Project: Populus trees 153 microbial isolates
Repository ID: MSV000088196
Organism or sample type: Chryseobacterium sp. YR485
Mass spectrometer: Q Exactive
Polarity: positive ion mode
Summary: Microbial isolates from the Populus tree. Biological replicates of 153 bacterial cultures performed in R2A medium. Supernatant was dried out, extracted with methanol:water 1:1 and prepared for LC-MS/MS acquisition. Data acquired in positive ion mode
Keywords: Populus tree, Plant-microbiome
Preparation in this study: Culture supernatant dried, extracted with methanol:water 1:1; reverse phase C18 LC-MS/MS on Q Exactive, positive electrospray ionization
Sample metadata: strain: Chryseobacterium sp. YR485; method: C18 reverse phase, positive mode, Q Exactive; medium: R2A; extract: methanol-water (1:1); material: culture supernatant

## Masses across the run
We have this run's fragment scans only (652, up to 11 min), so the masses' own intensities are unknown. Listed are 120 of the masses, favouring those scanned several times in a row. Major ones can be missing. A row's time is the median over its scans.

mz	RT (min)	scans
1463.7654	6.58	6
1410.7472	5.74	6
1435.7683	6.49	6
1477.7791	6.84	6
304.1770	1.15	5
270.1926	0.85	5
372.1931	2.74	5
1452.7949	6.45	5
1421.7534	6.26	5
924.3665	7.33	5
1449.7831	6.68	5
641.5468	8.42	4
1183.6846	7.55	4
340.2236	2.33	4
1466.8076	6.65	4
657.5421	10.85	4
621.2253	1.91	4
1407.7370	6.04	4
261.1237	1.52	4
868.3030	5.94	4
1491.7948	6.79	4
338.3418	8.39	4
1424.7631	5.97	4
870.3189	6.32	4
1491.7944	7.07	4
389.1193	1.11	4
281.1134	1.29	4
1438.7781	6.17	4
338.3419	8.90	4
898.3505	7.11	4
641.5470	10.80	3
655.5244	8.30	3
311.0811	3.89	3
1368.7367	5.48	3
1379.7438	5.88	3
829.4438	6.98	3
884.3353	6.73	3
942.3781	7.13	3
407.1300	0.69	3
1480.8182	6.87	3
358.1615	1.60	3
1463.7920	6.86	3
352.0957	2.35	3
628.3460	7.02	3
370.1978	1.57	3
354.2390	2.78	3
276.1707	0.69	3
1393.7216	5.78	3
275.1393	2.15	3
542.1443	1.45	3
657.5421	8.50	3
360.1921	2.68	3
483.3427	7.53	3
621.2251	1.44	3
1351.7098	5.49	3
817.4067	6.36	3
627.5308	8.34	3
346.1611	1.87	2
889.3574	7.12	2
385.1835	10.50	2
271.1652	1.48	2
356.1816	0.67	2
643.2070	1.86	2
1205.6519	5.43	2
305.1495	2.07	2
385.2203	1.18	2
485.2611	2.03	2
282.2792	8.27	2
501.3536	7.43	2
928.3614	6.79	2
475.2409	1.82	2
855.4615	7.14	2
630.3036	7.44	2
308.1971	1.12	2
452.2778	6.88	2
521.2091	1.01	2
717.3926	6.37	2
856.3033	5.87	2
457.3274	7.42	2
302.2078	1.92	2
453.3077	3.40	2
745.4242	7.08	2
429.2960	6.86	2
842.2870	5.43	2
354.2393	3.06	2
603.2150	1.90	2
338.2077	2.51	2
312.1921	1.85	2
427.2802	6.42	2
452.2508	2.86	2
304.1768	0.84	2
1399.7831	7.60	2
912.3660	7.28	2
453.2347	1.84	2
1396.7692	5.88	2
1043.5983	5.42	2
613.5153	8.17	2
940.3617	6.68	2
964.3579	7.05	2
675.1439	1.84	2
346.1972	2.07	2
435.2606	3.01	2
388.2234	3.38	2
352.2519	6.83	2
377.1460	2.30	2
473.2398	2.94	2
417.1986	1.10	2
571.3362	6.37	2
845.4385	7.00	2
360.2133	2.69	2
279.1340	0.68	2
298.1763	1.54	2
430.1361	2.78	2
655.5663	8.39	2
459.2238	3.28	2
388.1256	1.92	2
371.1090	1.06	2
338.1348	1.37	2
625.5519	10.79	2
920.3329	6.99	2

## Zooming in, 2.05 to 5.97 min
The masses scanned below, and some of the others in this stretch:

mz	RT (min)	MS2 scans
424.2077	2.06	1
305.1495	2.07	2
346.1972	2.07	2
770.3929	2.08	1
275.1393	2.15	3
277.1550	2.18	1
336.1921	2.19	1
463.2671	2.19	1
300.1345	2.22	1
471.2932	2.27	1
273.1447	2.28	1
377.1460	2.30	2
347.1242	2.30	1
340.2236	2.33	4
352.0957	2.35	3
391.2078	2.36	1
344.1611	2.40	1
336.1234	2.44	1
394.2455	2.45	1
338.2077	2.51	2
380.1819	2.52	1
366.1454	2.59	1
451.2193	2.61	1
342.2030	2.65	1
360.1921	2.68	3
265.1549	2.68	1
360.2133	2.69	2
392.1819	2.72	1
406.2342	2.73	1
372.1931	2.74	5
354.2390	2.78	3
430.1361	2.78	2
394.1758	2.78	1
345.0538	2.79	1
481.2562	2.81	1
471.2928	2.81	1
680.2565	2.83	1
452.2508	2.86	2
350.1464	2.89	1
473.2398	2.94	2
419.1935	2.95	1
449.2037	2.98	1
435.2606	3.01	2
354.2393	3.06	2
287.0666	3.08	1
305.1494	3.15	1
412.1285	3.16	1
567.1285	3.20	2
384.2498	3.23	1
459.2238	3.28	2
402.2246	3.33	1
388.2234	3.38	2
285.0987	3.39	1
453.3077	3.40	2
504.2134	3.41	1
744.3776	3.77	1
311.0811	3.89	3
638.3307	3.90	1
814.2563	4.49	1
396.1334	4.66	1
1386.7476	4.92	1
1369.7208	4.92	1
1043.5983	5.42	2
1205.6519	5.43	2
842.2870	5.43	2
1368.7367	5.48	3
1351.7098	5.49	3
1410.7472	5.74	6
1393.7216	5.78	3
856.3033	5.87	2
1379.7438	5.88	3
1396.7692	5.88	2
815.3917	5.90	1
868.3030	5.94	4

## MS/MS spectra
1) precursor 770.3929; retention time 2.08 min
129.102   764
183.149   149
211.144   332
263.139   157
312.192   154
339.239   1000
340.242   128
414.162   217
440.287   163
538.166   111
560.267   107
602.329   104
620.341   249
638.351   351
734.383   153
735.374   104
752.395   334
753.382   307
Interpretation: Neutral losses: C5H8O4 to 638.351. Fragments with one fitting formula: 129.102 C6H13N2O+.

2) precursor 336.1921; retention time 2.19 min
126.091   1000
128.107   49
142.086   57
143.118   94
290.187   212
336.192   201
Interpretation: Ion C17H26N3O4+, likely [M+H]+ of C17H25N3O4; structure open. Estimated probability 0.99.
Fragment ions: 126.091 C7H12NO+ | 128.107 C7H14NO+ | 142.086 C7H12NO2+ | 143.118 C7H15N2O+ | 290.187 C16H24N3O2+ (CH2O2 lost) | 336.192 C17H26N3O4+ (precursor)
Possible structures for C17H25N3O4 [M+H]+ (probability): 0.17 CC(=O)NCCCCC(N)C(=O)NC(Cc1ccccc1)C(=O)O (in silico) | 0.83 none of these

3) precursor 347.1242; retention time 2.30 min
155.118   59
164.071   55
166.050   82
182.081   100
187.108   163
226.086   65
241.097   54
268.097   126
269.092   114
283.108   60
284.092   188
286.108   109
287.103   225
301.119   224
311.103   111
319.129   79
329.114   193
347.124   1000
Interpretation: Ion C17H19N2O6+, likely [M+H]+ of C17H18N2O6; structure open. Estimated probability 0.76.
Fragment ions: 164.071 C9H10NO2+ | 166.050 C8H8NO3+ | 182.081 C9H12NO3+ | 226.086 C14H12NO2+ | 241.097 C14H13N2O2+ | 268.097 C16H14NO3+ (CH5NO3 lost) | 269.092 C15H13N2O3+ (C2H6O3 lost) | 283.108 C16H15N2O3+ (CH2O2 + H2O lost) | 284.092 C16H14NO4+ (CH5NO2 lost) | 286.108 C16H16NO4+ (CH3NO2 lost) | 287.103 C15H15N2O4+ (C2H4O2 lost) | 301.119 C16H17N2O4+ (CH2O2 lost) | 311.103 C17H15N2O4+ (2 H2O lost) | 319.129 C16H19N2O5+ (CO lost) | 329.114 C17H17N2O5+ (H2O lost) | 347.124 C17H19N2O6+ (precursor)

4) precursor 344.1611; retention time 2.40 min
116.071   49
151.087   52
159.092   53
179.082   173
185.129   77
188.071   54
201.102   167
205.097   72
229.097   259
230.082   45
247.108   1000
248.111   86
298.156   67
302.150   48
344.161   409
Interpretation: Ion C18H22N3O4+, likely [M+H]+ of C18H21N3O4; structure open. Estimated probability 0.95.
Fragment ions: 116.071 C5H10NO2+ | 151.087 C8H11N2O+ | 159.092 C10H11N2+ | 179.082 C9H11N2O2+ | 185.129 C9H17N2O2+ | 188.071 C11H10NO2+ | 201.102 C12H13N2O+ | 205.097 C11H13N2O2+ | 229.097 C13H13N2O2+ | 230.082 C13H12NO3+ | 247.108 C13H15N2O3+ (C5H7NO lost) | 298.156 C17H20N3O2+ (CH2O2 lost) | 302.150 C16H20N3O3+ (C2H2O lost) | 344.161 C18H22N3O4+ (precursor)

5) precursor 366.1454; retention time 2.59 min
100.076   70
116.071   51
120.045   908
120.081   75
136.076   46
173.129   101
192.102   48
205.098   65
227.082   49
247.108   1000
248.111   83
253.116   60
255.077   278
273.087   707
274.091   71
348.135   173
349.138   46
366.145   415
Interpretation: Ion C20H20N3O4+, likely [M+H]+ of C20H19N3O4; structure open. Estimated probability 0.85.
Fragment ions: 100.076 C5H10NO+ | 116.071 C5H10NO2+ | 120.045 C7H6NO+ | 120.081 C8H10N+ | 136.076 C8H10NO+ | 192.102 C11H14NO2+ | 205.098 C11H13N2O2+ | 227.082 C13H11N2O2+ | 247.108 C13H15N2O3+ | 255.077 C14H11N2O3+ | 273.087 C14H13N2O4+ (C6H7N lost) | 348.135 C20H18N3O3+ (H2O lost) | 366.145 C20H20N3O4+ (precursor)

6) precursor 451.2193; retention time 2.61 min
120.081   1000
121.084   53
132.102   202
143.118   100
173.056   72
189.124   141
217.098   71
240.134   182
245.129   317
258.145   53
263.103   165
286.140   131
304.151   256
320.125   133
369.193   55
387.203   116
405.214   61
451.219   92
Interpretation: Ion C21H31N4O7+, likely [M+H]+ of C21H30N4O7; structure open. Estimated probability 0.97. Likely class: Polypeptides.
Fragment ions: 120.081 C8H10N+ | 132.102 C6H14NO2+ | 143.118 C7H15N2O+ | 173.056 C6H9N2O4+ | 189.124 C8H17N2O3+ | 217.098 C12H13N2O2+ | 240.134 C11H18N3O3+ | 245.129 C14H17N2O2+ | 258.145 C11H20N3O4+ | 263.103 C13H15N2O4+ | 286.140 C12H20N3O5+ | 304.151 C12H22N3O6+ | 320.125 C15H18N3O5+ | 387.203 C20H27N4O4+ (CH2O2 + H2O lost) | 405.214 C20H29N4O5+ (CH2O2 lost) | 451.219 C21H31N4O7+ (precursor)

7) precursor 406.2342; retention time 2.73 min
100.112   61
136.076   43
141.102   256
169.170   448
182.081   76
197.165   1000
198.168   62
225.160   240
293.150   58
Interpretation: Ion C21H32N3O5+, likely [M+H]+ of C21H31N3O5; structure open. Estimated probability 0.95.
Fragment ions: 100.112 C6H14N+ | 136.076 C8H10NO+ | 141.102 C7H13N2O+ | 169.170 C10H21N2+ | 182.081 C9H12NO3+ | 197.165 C11H21N2O+ | 225.160 C12H21N2O2+ | 293.150 C15H21N2O4+

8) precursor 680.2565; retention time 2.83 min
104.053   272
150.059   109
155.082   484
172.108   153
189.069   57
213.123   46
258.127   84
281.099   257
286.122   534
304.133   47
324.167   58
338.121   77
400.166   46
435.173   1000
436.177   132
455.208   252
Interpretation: Best ion formula, uncertain: C26H46N7O8S3+. Estimated probability 0.58.
Fragment ions: 104.053 C4H10NS+ | 150.059 C5H12NO2S+ | 155.082 C7H11N2O2+ | 172.108 C7H14N3O2+ | 213.123 C10H17N2O3+ | 258.127 C11H20N3O2S+

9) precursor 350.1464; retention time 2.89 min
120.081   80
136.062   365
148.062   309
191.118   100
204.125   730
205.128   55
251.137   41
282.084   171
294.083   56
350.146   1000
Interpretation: Ion C15H20N5O5+, likely [M+H]+ of C15H19N5O5; structure open. Estimated probability 0.93.
Fragment ions: 120.081 C8H10N+ | 136.062 C5H6N5+ | 148.062 C6H6N5+ | 191.118 C11H15N2O+ | 204.125 C10H14N5+ | 282.084 C10H12N5O5+ (C5H8 lost) | 294.083 C11H12N5O5+ (C4H8 lost) | 350.146 C15H20N5O5+ (precursor)
Possible structures for C15H19N5O5 [M+H]+ (probability): 0.14 CC(C)=CCNc1ncnc2c1ncn2C1OC(C(=O)O)C(O)C1O (in silico) | 0.86 none of these

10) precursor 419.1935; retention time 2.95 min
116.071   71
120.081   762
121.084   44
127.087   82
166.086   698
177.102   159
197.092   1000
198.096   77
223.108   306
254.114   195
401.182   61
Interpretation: Ion C20H27N4O6+, likely [M+H]+ of C20H26N4O6; structure open. Estimated probability 0.96.
Fragment ions: 116.071 C5H10NO2+ | 120.081 C8H10N+ | 127.087 C6H11N2O+ | 166.086 C9H12NO2+ | 177.102 C10H13N2O+ | 197.092 C9H13N2O3+ | 223.108 C11H15N2O3+ | 254.114 C11H16N3O4+ | 401.182 C20H25N4O5+ (H2O lost)

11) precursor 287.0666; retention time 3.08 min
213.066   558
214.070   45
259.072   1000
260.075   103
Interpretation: Ion C14H11N2O5+, likely [M+H]+ of C14H10N2O5; structure open. Estimated probability 0.95.
Fragment ions: 213.066 C12H9N2O2+ (C2H2O3 lost) | 259.072 C13H11N2O4+ (CO lost)
Possible structures for C14H10N2O5 [M+H]+ (probability): 0.10 O=C(O)c1cc2c([nH]c3ccccc32)c(C(O)C(=O)O)n1 (in silico) | 0.03 O=C(O)Cc1nc(C(=O)O)cc2c1[nH]c1ccc(O)cc12 (in silico) | 0.87 none of these

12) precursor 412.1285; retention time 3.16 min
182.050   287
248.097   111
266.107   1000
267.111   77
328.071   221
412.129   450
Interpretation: Unknown.

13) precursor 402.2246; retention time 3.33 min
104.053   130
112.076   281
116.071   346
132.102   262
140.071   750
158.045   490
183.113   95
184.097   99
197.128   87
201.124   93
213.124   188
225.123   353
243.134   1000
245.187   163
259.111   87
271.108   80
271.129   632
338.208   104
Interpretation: Neutral losses: CH2O2 + H2O to 338.208. Fragments with one fitting formula: 158.045 C6H8NO4+, 140.071 C7H10NO2+, 132.102 C6H14NO2+, 116.071 C5H10NO2+, 112.076 C6H10NO+.

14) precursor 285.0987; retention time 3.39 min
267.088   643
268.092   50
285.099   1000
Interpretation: Ion C14H13N4O3+, likely [M+H]+ of C14H12N4O3; structure open. Estimated probability 0.86.
Fragment ions: 267.088 C14H11N4O2+ (H2O lost) | 285.099 C14H13N4O3+ (precursor)

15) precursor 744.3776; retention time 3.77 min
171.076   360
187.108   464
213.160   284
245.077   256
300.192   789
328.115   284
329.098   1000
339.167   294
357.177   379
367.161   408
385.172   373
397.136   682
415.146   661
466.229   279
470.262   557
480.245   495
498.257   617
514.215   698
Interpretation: Fragments with one fitting formula: 171.076 C7H11N2O3+.

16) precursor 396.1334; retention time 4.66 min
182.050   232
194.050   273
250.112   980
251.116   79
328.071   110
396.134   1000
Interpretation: Ion C16H22N5O5S+, likely [M+H]+ of C16H21N5O5S; structure open. Estimated probability 0.91. Likely class: Purine nucleosides.
Fragment ions: 182.050 C6H8N5S+ | 194.050 C7H8N5S+ | 250.112 C11H16N5S+ | 328.071 C11H14N5O5S+ (C5H8 lost) | 396.134 C16H22N5O5S+ (precursor)
Possible structures for C16H21N5O5S [M+H]+ (probability): 0.21 CSc1nc(NCC=C(C)C)c2ncn(C3OC(C(=O)O)C(O)C3O)c2n1 (in silico) | 0.79 none of these

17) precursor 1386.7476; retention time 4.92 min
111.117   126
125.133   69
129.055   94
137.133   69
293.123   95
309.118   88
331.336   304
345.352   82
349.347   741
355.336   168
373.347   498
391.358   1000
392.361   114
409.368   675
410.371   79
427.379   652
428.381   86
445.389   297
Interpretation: Fragments with one fitting formula: 137.133 C10H17+, 129.055 C6H9O3+, 125.133 C9H17+, 111.117 C8H15+.

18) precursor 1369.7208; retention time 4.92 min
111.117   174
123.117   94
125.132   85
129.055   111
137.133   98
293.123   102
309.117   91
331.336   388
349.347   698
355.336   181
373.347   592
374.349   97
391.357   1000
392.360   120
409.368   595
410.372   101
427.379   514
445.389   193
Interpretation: Fragments with one fitting formula: 137.133 C10H17+, 129.055 C6H9O3+, 125.132 C9H17+, 123.117 C9H15+, 111.117 C8H15+.

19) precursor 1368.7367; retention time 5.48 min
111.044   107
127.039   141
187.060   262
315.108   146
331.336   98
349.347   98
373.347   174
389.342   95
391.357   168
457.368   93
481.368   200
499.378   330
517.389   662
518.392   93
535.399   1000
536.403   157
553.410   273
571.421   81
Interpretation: Fragments with one fitting formula: 127.039 C6H7O3+, 111.044 C6H7O2+.

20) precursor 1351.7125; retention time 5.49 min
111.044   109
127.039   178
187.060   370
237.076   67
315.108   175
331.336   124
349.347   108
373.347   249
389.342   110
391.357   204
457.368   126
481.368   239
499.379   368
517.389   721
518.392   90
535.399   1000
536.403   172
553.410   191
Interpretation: Fragments with one fitting formula: 127.039 C6H7O3+, 111.044 C6H7O2+.

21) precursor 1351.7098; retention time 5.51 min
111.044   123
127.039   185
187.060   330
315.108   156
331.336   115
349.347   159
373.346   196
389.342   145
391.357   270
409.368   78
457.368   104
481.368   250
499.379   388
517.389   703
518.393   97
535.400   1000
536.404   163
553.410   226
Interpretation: Fragments with one fitting formula: 127.039 C6H7O3+, 111.044 C6H7O2+.

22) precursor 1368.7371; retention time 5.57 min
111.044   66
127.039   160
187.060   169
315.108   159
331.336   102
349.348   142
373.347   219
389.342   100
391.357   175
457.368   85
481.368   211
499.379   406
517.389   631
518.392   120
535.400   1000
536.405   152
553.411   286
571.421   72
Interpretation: Fragments with one fitting formula: 127.039 C6H7O3+, 111.044 C6H7O2+.

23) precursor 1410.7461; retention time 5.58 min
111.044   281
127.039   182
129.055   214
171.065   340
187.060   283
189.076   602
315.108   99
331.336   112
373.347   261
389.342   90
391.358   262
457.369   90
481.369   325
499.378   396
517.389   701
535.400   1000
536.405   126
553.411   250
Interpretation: Fragments with one fitting formula: 171.065 C8H11O4+, 129.055 C6H9O3+, 127.039 C6H7O3+, 111.044 C6H7O2+.

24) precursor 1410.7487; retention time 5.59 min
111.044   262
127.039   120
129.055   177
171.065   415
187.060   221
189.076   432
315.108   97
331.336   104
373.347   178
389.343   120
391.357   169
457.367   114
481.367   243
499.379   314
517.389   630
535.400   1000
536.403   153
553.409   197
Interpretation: Fragments with one fitting formula: 129.055 C6H9O3+, 127.039 C6H7O3+, 111.044 C6H7O2+.

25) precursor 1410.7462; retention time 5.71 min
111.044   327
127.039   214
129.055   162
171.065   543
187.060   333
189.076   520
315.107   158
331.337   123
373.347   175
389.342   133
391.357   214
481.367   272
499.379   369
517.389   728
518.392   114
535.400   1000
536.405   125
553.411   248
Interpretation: Fragments with one fitting formula: 171.065 C8H11O4+, 129.055 C6H9O3+, 127.039 C6H7O3+, 111.044 C6H7O2+.

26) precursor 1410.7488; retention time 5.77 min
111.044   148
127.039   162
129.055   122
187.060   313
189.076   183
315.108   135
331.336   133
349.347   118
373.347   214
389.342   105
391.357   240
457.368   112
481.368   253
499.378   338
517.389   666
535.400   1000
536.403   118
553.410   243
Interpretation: Fragments with one fitting formula: 129.055 C6H9O3+, 127.039 C6H7O3+, 111.044 C6H7O2+.

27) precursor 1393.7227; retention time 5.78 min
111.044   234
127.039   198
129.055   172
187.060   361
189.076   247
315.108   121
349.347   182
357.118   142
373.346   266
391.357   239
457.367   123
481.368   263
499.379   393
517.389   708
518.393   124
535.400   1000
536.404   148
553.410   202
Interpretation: Fragments with one fitting formula: 129.055 C6H9O3+, 127.039 C6H7O3+, 111.044 C6H7O2+.

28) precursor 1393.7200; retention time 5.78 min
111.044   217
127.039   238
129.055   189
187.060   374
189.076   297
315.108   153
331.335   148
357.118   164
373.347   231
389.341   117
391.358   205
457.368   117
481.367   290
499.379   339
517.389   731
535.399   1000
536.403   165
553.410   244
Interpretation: Fragments with one fitting formula: 129.055 C6H9O3+, 127.039 C6H7O3+, 111.044 C6H7O2+.

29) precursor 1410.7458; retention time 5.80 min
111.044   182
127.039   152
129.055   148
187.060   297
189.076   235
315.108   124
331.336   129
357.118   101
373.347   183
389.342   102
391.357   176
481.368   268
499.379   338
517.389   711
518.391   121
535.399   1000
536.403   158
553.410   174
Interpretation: Fragments with one fitting formula: 129.055 C6H9O3+, 127.039 C6H7O3+, 111.044 C6H7O2+.

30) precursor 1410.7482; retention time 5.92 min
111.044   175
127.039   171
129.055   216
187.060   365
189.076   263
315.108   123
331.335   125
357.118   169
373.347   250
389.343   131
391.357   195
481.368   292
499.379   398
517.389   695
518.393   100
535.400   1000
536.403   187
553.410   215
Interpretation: Fragments with one fitting formula: 129.055 C6H9O3+, 127.039 C6H7O3+, 111.044 C6H7O2+.

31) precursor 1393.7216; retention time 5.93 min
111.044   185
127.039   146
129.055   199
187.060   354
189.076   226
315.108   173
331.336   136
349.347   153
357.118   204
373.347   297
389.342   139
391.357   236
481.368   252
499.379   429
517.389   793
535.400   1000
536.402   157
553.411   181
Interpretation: Fragments with one fitting formula: 129.055 C6H9O3+, 127.039 C6H7O3+, 111.044 C6H7O2+.

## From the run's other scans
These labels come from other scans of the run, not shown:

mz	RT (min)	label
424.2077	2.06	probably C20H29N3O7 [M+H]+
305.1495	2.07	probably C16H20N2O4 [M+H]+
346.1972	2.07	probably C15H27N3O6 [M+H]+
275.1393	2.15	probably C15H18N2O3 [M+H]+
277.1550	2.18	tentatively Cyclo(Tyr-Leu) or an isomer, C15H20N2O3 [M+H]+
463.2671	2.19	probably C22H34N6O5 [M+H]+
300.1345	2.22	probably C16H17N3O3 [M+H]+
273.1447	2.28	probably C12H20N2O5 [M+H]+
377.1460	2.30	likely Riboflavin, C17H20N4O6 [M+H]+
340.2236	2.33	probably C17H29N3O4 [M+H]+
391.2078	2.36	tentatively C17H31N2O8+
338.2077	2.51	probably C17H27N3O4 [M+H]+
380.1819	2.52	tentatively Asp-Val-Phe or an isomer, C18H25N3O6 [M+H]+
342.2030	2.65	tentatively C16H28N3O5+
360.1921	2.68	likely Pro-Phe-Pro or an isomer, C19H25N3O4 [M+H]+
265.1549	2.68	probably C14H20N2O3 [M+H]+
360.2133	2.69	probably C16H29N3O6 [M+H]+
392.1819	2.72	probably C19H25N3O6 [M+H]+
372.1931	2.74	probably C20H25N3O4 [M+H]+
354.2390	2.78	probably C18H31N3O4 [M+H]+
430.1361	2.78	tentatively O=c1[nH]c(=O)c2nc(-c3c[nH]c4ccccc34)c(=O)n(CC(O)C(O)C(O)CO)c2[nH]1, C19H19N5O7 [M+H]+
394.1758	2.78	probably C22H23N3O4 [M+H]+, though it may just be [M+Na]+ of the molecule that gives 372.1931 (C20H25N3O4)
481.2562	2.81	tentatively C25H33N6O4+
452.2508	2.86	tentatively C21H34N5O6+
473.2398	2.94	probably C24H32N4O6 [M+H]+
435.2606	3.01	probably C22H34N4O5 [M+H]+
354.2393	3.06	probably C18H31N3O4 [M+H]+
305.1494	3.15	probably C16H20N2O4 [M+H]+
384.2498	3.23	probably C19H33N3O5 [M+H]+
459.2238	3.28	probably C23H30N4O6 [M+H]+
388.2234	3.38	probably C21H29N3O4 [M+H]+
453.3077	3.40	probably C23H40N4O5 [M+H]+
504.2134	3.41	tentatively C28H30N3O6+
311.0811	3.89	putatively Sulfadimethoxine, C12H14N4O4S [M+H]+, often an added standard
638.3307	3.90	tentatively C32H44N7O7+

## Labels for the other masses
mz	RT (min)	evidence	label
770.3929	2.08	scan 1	no label
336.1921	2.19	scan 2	probably C17H25N3O4 [M+H]+
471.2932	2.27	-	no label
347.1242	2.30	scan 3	probably C17H18N2O6 [M+H]+
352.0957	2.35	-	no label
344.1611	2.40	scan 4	probably C18H21N3O4 [M+H]+
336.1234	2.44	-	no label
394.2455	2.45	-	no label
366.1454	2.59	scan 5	probably C20H19N3O4 [M+H]+
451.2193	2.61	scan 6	probably C21H30N4O7 [M+H]+
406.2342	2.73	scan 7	probably C21H31N3O5 [M+H]+
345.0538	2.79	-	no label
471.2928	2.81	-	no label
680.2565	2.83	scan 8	tentatively C26H46N7O8S3+
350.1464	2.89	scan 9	probably C15H19N5O5 [M+H]+
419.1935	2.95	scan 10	probably C20H26N4O6 [M+H]+
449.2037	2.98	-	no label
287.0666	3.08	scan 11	probably C14H10N2O5 [M+H]+
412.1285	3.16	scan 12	no label
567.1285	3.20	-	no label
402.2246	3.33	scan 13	no label
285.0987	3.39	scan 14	probably C14H12N4O3 [M+H]+
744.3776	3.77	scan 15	no label
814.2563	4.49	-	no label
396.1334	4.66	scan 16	probably C16H21N5O5S [M+H]+
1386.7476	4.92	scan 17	no label
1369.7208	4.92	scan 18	no label
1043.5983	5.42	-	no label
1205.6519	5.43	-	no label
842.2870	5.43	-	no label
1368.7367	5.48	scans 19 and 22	no label
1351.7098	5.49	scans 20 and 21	no label
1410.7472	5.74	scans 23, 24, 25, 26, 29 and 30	no label
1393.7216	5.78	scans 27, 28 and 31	no label
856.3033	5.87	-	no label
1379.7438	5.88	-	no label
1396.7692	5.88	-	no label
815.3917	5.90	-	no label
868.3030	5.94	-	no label